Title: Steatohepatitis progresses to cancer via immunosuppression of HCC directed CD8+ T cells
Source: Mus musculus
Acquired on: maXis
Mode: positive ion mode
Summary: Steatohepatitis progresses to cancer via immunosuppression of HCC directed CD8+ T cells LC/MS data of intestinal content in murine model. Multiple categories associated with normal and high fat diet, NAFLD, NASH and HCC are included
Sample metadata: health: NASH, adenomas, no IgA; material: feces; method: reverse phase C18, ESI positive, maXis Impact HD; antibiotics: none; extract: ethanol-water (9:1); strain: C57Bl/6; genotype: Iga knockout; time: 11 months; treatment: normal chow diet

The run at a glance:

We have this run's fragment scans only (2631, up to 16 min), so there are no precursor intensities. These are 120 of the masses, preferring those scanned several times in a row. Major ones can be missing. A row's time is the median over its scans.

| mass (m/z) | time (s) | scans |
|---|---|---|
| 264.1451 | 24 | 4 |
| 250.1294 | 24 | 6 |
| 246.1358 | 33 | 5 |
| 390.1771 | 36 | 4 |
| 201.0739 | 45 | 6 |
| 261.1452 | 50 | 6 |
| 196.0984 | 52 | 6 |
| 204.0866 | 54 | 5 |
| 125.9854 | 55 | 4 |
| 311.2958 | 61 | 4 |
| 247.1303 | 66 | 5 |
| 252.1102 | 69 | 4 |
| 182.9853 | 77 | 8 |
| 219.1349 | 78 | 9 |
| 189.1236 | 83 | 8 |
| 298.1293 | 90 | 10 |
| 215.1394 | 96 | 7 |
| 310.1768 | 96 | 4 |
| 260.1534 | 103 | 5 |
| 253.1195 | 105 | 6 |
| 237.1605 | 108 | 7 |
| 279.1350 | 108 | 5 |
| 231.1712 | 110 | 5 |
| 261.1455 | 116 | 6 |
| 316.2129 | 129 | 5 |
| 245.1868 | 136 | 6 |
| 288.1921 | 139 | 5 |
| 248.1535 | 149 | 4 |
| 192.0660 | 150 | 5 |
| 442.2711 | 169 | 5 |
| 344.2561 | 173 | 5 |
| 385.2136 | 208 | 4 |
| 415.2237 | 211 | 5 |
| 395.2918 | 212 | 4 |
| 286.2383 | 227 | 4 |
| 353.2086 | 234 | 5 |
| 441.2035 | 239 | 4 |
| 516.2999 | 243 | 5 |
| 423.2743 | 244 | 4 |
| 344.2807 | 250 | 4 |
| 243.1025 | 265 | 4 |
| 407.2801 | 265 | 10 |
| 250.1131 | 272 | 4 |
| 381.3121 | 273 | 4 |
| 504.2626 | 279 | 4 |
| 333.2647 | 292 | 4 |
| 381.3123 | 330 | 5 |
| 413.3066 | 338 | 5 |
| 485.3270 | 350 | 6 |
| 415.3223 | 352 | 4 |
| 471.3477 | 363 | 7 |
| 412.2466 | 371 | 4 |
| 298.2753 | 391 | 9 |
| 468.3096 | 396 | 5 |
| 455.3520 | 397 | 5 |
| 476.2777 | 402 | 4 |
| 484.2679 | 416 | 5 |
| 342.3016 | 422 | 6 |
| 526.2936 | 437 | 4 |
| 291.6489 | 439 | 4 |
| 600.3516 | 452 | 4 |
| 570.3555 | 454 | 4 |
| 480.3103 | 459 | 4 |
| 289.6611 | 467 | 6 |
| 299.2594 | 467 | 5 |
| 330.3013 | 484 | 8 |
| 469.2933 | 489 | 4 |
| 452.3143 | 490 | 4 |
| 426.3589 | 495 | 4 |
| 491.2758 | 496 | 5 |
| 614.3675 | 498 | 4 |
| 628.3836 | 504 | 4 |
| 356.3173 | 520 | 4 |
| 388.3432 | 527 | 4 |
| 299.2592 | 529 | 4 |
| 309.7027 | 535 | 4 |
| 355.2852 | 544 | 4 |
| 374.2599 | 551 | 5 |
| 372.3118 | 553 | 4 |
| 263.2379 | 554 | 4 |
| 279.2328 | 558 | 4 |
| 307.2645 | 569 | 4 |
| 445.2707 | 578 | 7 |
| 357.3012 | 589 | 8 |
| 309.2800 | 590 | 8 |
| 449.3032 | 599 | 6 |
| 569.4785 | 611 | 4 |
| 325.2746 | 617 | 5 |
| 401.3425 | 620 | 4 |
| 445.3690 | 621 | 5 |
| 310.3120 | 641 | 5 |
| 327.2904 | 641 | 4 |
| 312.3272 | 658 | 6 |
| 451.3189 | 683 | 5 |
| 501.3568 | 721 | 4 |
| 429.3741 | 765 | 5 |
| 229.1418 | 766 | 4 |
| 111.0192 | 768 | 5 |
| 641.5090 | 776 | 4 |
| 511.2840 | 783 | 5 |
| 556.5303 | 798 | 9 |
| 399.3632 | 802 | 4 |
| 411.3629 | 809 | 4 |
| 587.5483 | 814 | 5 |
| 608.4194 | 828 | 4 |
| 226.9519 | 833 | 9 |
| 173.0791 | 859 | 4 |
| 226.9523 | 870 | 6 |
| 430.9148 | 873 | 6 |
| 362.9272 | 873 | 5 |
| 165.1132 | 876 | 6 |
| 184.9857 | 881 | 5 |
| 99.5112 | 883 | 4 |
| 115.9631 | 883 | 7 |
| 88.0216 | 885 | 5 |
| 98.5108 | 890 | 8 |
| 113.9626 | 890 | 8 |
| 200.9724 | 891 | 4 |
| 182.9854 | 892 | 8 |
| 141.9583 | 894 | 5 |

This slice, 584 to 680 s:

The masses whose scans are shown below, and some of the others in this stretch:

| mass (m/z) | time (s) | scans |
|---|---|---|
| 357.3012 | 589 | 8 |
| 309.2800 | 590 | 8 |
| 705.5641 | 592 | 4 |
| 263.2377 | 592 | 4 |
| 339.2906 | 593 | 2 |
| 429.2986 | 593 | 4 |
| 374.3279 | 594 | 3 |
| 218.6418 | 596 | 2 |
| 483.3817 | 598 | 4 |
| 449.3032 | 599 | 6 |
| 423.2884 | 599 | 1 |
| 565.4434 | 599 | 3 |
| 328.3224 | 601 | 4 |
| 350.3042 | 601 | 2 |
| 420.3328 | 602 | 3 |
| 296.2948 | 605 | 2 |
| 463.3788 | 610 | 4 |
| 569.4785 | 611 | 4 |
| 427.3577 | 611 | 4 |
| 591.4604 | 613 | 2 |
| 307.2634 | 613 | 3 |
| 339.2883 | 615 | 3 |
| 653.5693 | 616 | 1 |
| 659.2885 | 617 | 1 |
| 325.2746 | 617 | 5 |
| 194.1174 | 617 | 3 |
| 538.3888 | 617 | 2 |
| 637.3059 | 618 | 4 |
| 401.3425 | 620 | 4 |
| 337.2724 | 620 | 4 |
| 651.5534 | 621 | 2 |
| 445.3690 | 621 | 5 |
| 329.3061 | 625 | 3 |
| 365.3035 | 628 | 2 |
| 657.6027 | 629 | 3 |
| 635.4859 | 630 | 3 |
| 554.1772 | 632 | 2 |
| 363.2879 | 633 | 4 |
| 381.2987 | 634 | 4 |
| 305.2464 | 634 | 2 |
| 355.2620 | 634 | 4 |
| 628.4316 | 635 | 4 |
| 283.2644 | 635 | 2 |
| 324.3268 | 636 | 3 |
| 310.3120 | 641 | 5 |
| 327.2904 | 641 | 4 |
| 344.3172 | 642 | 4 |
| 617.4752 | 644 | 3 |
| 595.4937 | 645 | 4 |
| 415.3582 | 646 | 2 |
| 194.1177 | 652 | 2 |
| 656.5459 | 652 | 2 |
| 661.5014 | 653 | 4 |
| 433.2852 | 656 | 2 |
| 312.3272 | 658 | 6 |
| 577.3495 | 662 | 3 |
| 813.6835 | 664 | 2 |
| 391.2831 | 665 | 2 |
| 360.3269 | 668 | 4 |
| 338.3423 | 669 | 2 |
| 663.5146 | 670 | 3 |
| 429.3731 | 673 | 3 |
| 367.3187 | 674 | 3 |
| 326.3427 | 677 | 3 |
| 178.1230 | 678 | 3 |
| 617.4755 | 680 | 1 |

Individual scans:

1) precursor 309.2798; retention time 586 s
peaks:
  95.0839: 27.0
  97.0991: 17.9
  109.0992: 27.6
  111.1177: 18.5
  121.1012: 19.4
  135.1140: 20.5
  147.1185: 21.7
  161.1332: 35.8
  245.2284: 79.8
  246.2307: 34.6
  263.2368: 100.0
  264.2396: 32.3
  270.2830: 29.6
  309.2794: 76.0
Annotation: Likely the lipid FA 18:2 ethyl ester (C20H36O2, [M+H]+).

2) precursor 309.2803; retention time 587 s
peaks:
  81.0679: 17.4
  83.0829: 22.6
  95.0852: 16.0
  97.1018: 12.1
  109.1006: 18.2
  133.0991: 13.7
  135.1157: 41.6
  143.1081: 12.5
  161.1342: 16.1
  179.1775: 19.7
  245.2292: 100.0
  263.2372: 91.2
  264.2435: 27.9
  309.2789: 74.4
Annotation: Composition C20H37O2+; not identified further. A better scan would help confirm this.

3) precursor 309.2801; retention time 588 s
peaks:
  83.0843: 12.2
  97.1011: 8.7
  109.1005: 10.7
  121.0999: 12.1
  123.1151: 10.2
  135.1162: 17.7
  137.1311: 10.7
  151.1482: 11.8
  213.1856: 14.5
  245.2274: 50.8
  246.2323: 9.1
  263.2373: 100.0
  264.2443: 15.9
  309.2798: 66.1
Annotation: Likely the lipid FA 18:2 ethyl ester (C20H36O2, [M+H]+). A better scan would help confirm this.
Annotated peaks:
309.2798 precursor
263.2373 C18H31O+ (C2H6O lost)
151.1482 C11H19+
135.1162 C10H15+
109.1005 C8H13+
97.1011 C7H13+

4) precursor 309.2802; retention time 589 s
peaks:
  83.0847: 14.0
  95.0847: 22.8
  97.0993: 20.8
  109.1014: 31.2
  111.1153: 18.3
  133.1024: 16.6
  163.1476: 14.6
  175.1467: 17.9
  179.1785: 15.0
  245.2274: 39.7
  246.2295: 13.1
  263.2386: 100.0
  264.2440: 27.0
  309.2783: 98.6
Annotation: Composition C20H37O2+; not identified further. A better scan would help confirm this.

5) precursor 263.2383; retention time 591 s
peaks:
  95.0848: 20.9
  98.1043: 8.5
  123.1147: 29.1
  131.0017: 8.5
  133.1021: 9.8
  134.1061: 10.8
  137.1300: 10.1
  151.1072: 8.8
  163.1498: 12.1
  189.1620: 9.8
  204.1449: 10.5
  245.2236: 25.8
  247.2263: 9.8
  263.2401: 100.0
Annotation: No annotation.

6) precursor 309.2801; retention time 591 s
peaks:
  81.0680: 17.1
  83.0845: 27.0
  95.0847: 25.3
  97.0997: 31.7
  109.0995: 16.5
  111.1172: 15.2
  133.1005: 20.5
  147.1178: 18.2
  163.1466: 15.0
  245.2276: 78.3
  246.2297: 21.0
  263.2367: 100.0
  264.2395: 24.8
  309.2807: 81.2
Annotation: Neutral losses: C2H6O to 263.2367. Small ions: 111.1172 C8H15+, 95.0847 C7H11+, 83.0845 C6H11+.

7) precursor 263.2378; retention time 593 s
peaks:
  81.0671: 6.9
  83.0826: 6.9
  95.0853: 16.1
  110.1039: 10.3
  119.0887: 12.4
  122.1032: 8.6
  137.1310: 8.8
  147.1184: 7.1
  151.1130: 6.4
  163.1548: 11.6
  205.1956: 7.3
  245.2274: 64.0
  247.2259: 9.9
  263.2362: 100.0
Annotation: Composition C18H31O+; not identified further.

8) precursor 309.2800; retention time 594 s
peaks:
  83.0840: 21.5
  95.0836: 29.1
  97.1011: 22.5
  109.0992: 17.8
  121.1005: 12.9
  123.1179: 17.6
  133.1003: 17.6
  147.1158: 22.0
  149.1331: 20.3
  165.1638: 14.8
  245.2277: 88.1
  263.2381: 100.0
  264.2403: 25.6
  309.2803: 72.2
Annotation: Small ions: 165.1638 C12H21+, 121.1005 C9H13+, 97.1011 C7H13+.

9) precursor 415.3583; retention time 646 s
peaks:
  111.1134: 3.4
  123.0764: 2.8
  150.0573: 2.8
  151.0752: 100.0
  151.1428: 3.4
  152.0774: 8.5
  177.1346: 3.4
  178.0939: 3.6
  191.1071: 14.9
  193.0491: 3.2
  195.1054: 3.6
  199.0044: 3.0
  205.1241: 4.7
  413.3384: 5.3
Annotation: Best ion formula, uncertain: C28H47O2+. A better scan would help confirm this.
Chance of each structure for C28H46O2 [M+H]+:
CC(=CCCC1(C)CCc2cc(O)c(C)c(C)c2O1)CCCC(C)CCCC(C)C 0.11
CC(=CCCC(C)CCCC1(C)CCc2cc(O)c(C)c(C)c2O1)CCCC(C)C 0.10
CC(C)=CCCC(C)CCCC(C)CCCC1(C)CCc2cc(O)c(C)c(C)c2O1 0.09
CC(C)=CCCC(C)CCCC(C)CCCC1(C)CCc2c(C)c(O)cc(C)c2O1 0.04
CC(=CCCC(C)CCCC1(C)CCc2c(C)c(O)cc(C)c2O1)CCCC(C)C 0.03
something else 0.63
Annotated peaks:
191.1071 C12H15O2+
151.0752 C9H11O2+

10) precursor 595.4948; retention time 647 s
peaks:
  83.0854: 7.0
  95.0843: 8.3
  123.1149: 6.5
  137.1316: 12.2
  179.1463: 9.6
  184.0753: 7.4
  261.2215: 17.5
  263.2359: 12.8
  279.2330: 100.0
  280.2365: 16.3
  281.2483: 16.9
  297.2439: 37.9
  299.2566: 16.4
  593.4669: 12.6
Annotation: Best ion formula, uncertain: C36H67O6+. A better scan would help confirm this.

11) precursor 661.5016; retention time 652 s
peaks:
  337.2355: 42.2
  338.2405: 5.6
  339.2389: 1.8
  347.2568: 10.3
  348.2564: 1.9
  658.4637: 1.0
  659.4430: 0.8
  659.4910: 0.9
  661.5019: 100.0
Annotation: Tentative formulas, best first: C35H69N2O9+, score 0.26.

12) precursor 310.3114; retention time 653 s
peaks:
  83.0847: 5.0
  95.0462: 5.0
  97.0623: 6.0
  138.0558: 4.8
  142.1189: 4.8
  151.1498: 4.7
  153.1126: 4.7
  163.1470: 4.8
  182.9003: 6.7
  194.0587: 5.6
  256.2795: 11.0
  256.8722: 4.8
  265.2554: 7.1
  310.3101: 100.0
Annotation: Best ion formula, uncertain: C20H40NO+.

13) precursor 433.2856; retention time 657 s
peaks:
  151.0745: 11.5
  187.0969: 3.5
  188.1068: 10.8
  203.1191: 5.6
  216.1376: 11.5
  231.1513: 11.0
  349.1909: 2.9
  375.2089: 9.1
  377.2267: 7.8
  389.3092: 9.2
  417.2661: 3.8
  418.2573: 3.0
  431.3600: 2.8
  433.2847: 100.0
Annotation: C28H37N2O2+; most likely C28H36N2O2 as [M+H]+. No structure assigned.

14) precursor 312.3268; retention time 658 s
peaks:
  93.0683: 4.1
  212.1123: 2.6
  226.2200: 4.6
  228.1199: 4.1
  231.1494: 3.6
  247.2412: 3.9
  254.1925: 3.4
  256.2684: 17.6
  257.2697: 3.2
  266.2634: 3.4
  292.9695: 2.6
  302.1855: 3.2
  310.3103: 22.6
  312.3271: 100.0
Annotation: Best ion formula, uncertain: C20H42NO+.

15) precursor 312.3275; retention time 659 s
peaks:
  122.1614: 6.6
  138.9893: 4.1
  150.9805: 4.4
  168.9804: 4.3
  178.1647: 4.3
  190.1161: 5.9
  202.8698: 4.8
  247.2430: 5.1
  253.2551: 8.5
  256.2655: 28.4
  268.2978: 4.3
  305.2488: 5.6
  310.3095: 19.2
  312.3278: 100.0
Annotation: No annotation.

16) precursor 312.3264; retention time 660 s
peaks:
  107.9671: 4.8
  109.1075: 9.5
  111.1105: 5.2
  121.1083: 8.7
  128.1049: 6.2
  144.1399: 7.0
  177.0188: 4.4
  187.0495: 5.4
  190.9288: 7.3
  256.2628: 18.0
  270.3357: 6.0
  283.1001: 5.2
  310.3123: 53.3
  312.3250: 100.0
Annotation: Best ion formula, uncertain: C20H42NO+. A better scan would help confirm this.

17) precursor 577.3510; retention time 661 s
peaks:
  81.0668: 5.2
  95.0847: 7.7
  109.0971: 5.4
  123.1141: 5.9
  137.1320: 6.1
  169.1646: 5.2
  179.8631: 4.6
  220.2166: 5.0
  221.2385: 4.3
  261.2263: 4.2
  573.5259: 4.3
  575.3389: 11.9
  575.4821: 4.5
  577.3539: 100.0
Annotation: Small ions: 137.1320 C10H17+, 95.0847 C7H11+.

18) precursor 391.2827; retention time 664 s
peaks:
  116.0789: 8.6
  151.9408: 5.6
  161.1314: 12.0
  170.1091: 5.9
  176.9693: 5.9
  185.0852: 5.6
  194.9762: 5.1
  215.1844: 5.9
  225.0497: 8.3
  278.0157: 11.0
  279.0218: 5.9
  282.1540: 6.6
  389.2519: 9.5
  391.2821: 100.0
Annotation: Best ion formula, uncertain: C22H40NaO4+. This ion alone may not settle the call.

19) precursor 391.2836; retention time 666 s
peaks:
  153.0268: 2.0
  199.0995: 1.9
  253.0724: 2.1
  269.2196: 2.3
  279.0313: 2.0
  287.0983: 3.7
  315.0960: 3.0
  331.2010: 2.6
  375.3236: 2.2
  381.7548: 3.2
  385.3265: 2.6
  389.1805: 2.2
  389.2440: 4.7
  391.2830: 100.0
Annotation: Best ion formula, uncertain: C22H40NaO4+. This ion alone may not settle the call.

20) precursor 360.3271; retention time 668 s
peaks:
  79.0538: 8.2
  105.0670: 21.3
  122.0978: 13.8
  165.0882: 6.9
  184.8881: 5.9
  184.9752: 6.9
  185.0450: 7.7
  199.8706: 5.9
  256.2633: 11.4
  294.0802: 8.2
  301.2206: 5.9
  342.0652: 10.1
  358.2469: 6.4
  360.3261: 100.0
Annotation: Best ion formula, uncertain: C24H42NO+.

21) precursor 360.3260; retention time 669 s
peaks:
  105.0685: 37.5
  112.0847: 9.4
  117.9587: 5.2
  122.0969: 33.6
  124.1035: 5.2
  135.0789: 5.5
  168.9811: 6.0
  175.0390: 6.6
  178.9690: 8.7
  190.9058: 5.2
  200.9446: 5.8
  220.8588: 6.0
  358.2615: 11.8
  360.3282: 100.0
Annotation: Small ions: 122.0969 C8H12N+.

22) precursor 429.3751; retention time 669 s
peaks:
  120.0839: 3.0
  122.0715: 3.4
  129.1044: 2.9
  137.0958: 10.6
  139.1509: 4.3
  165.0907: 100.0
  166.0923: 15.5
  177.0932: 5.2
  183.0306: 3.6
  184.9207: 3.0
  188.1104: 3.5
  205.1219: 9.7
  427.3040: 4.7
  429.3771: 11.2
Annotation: C29H49O2+; most likely C29H48O2 as [M+H]+. No structure assigned. Likely class: Prenol lipids. A better scan would help confirm this.
Chance of each structure for C29H48O2 [M+H]+:
Cc1c(C)c2c(c(C)c1O)CCC(C)(C=CCC(C)CCCC(C)CCCC(C)C)O2 0.17
Cc1c(C)c2c(c(C)c1O)CCC(C)(CCCC(C)CCCC(C)CCC1CC1C)O2 0.05
C=C(C)C(CCC(C)CCCC(C)C)CCC1(C)CCc2c(C)c(O)c(C)c(C)c2O1 0.04
CCCCCCCCCCCCCC=CCC1(C)CCc2c(C)c(O)c(C)c(C)c2O1 0.03
something else 0.71
Annotated peaks:
205.1219 C13H17O2+
165.0907 C10H13O2+
137.0958 C9H13O+

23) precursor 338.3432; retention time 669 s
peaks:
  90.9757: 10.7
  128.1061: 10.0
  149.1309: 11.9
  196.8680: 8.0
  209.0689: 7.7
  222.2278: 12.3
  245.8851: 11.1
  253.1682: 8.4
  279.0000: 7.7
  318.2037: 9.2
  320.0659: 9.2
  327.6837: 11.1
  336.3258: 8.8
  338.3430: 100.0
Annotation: Best ion formula, uncertain: C22H44NO+. A better scan would help confirm this.

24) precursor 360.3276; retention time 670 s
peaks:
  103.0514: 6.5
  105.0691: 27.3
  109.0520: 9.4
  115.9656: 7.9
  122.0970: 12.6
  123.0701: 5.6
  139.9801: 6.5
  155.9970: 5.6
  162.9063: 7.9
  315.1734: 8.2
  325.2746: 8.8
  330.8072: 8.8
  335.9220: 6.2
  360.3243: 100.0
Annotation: Best ion formula, uncertain: C24H42NO+.

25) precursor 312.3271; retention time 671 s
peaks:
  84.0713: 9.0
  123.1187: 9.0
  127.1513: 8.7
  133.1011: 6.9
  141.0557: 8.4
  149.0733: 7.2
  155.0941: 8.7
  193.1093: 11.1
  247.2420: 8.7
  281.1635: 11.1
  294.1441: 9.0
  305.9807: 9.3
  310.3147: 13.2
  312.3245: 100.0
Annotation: Best ion formula, uncertain: C20H42NO+. A better scan would help confirm this.

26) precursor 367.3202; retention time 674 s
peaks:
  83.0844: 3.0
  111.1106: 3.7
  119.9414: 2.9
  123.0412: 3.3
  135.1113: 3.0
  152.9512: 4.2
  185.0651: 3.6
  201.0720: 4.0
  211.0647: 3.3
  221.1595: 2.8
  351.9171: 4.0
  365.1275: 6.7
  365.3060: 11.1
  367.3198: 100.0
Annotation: Small ions: 83.0844 C6H11+.

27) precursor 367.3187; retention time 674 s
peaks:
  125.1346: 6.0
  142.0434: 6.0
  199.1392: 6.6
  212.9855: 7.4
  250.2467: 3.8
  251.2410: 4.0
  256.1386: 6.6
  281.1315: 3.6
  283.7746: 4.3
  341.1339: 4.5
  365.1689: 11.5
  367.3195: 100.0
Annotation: Best ion formula, uncertain: C21H44NaO3+. A better scan would help confirm this.

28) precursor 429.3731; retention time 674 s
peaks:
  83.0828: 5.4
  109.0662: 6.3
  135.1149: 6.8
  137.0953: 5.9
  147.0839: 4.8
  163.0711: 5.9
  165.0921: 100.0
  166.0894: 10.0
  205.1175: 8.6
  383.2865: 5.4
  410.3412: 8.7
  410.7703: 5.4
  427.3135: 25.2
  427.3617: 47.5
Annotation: Best ion formula, uncertain: C29H49O2+.

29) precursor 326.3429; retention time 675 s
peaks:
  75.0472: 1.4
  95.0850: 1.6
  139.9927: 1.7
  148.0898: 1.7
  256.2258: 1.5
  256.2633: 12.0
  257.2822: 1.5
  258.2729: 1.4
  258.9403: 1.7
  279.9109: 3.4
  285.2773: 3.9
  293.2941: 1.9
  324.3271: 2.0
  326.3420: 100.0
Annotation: [M+H]+ of C21H43NO; probably amylamine-C16:0, CCCCCCCCCCCCCCCC(=O)NCCCCC or a near isomer.

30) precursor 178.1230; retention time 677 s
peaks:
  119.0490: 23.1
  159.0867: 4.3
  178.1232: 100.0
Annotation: Composition C11H16NO+; not identified further. A better scan would help confirm this.
Chance of each structure for C11H16NO [M]+:
trimethyl(phenacyl)azanium, C[N+](C)(C)CC(=O)c1ccccc1 0.25
(2-formylphenyl)methyl-trimethylazanium, C[N+](C)(C)Cc1ccccc1C=O 0.16
[(E)-2-(4-hydroxyphenyl)ethenyl]-trimethylazanium, C[N+](C)(C)C=Cc1ccc(O)cc1 0.12
trimethyl-(4-methylbenzoyl)azanium, Cc1ccc(C(=O)[N+](C)(C)C)cc1 0.04
something else 0.43
Annotated peaks:
178.1232 precursor
119.0490 C8H7O+ (C3H9N lost)

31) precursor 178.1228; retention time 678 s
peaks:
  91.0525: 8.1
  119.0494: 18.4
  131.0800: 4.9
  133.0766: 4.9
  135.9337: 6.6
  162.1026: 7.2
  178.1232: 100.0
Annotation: Composition C11H16NO+; not identified further. A better scan would help confirm this.
Chance of each structure for C11H16NO [M]+:
trimethyl(phenacyl)azanium, C[N+](C)(C)CC(=O)c1ccccc1 0.25
(2-formylphenyl)methyl-trimethylazanium, C[N+](C)(C)Cc1ccccc1C=O 0.16
[(E)-2-(4-hydroxyphenyl)ethenyl]-trimethylazanium, C[N+](C)(C)C=Cc1ccc(O)cc1 0.12
trimethyl-(4-methylbenzoyl)azanium, Cc1ccc(C(=O)[N+](C)(C)C)cc1 0.04
something else 0.43
Annotated peaks:
178.1232 precursor
162.1026 C11H14O+•
119.0494 C8H7O+ (C3H9N lost)

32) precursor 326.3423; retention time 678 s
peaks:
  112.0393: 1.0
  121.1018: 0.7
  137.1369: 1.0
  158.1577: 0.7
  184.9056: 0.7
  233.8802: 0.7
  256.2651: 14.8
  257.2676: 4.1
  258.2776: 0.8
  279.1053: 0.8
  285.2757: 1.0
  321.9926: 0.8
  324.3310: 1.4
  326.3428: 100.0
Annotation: Composition C21H44NO+; not identified further.

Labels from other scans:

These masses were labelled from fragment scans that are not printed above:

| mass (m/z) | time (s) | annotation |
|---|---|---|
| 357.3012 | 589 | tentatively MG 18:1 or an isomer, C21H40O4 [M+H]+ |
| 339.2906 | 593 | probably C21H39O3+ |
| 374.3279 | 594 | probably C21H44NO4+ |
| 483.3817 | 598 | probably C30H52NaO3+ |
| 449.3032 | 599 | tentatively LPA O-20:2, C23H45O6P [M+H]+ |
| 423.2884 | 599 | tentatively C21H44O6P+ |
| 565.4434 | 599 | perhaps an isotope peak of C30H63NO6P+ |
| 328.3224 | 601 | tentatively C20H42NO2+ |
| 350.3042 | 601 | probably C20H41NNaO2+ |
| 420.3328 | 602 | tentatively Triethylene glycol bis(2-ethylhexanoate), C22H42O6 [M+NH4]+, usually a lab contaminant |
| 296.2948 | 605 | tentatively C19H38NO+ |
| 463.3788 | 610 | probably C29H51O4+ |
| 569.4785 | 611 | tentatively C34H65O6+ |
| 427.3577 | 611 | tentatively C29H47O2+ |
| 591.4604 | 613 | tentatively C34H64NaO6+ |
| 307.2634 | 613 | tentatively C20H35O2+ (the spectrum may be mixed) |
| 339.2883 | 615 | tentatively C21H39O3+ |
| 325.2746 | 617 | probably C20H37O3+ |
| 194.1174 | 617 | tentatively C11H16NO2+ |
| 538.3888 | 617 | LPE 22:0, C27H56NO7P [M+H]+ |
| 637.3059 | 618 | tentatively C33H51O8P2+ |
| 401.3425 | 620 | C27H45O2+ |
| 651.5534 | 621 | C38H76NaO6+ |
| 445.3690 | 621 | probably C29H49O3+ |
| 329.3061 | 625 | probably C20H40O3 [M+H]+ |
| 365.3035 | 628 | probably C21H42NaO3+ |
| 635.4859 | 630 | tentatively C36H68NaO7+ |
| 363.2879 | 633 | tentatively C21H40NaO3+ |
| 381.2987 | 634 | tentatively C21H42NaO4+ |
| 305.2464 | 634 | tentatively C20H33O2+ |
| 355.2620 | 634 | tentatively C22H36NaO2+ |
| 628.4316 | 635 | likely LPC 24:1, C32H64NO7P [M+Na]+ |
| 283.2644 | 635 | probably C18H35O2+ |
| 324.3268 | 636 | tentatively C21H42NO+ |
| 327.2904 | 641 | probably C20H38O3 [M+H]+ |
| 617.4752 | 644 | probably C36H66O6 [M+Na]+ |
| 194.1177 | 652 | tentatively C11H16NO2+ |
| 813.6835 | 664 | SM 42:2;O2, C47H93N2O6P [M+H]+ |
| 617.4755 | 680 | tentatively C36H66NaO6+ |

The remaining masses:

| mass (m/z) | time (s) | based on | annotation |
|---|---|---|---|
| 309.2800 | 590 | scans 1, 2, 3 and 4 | likely FA 18:2 ethyl ester, C20H36O2 [M+H]+ |
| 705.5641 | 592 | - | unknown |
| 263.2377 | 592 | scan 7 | probably C18H31O+ |
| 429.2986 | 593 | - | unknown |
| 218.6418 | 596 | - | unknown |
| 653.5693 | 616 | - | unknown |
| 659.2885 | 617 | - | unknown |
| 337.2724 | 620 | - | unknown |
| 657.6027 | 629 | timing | probably [2M+H]+ of the molecule that gives 329.3061 (C20H40O3) |
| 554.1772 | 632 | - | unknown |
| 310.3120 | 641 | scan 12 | tentatively C20H40NO+ |
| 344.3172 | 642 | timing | probably [M+NH4]+ of the molecule that gives 327.2904 (C20H38O3) |
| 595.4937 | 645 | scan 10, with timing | probably [M+H]+ of the molecule that gives 617.4752 (C36H66O6) |
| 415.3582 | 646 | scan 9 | tentatively C28H47O2+ |
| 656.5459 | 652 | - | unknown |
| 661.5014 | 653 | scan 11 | unknown |
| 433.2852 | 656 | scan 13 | probably C28H36N2O2 [M+H]+ |
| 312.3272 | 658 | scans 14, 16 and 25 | tentatively C20H42NO+ |
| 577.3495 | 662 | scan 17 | unknown |
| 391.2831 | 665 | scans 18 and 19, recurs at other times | tentatively C22H40NaO4+ (perhaps background, or a peak's tail) |
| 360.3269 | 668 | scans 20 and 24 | tentatively C24H42NO+ |
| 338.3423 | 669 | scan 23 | tentatively C22H44NO+ |
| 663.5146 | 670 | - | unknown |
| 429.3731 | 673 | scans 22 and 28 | probably C29H48O2 [M+H]+ |
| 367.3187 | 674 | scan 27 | tentatively C21H44NaO3+ |
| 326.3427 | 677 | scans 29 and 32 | likely amylamine-C16:0 or an isomer, C21H43NO [M+H]+, usually a lab contaminant |
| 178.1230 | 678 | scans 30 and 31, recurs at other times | probably C11H16NO+ (perhaps background, or a peak's tail) |

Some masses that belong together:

- At 625 s, 2 masses probably come from one molecule, C20H40O3: 329.3061 [M+H]+ and 657.6027 [2M+H]+.
- At 641 s, 2 masses probably come from one molecule, C20H38O3: 327.2904 [M+H]+ and 344.3172 [M+NH4]+.
- At 644 s, 2 masses probably come from one molecule, C36H66O6: 617.4752 [M+Na]+ and 595.4937 [M+H]+.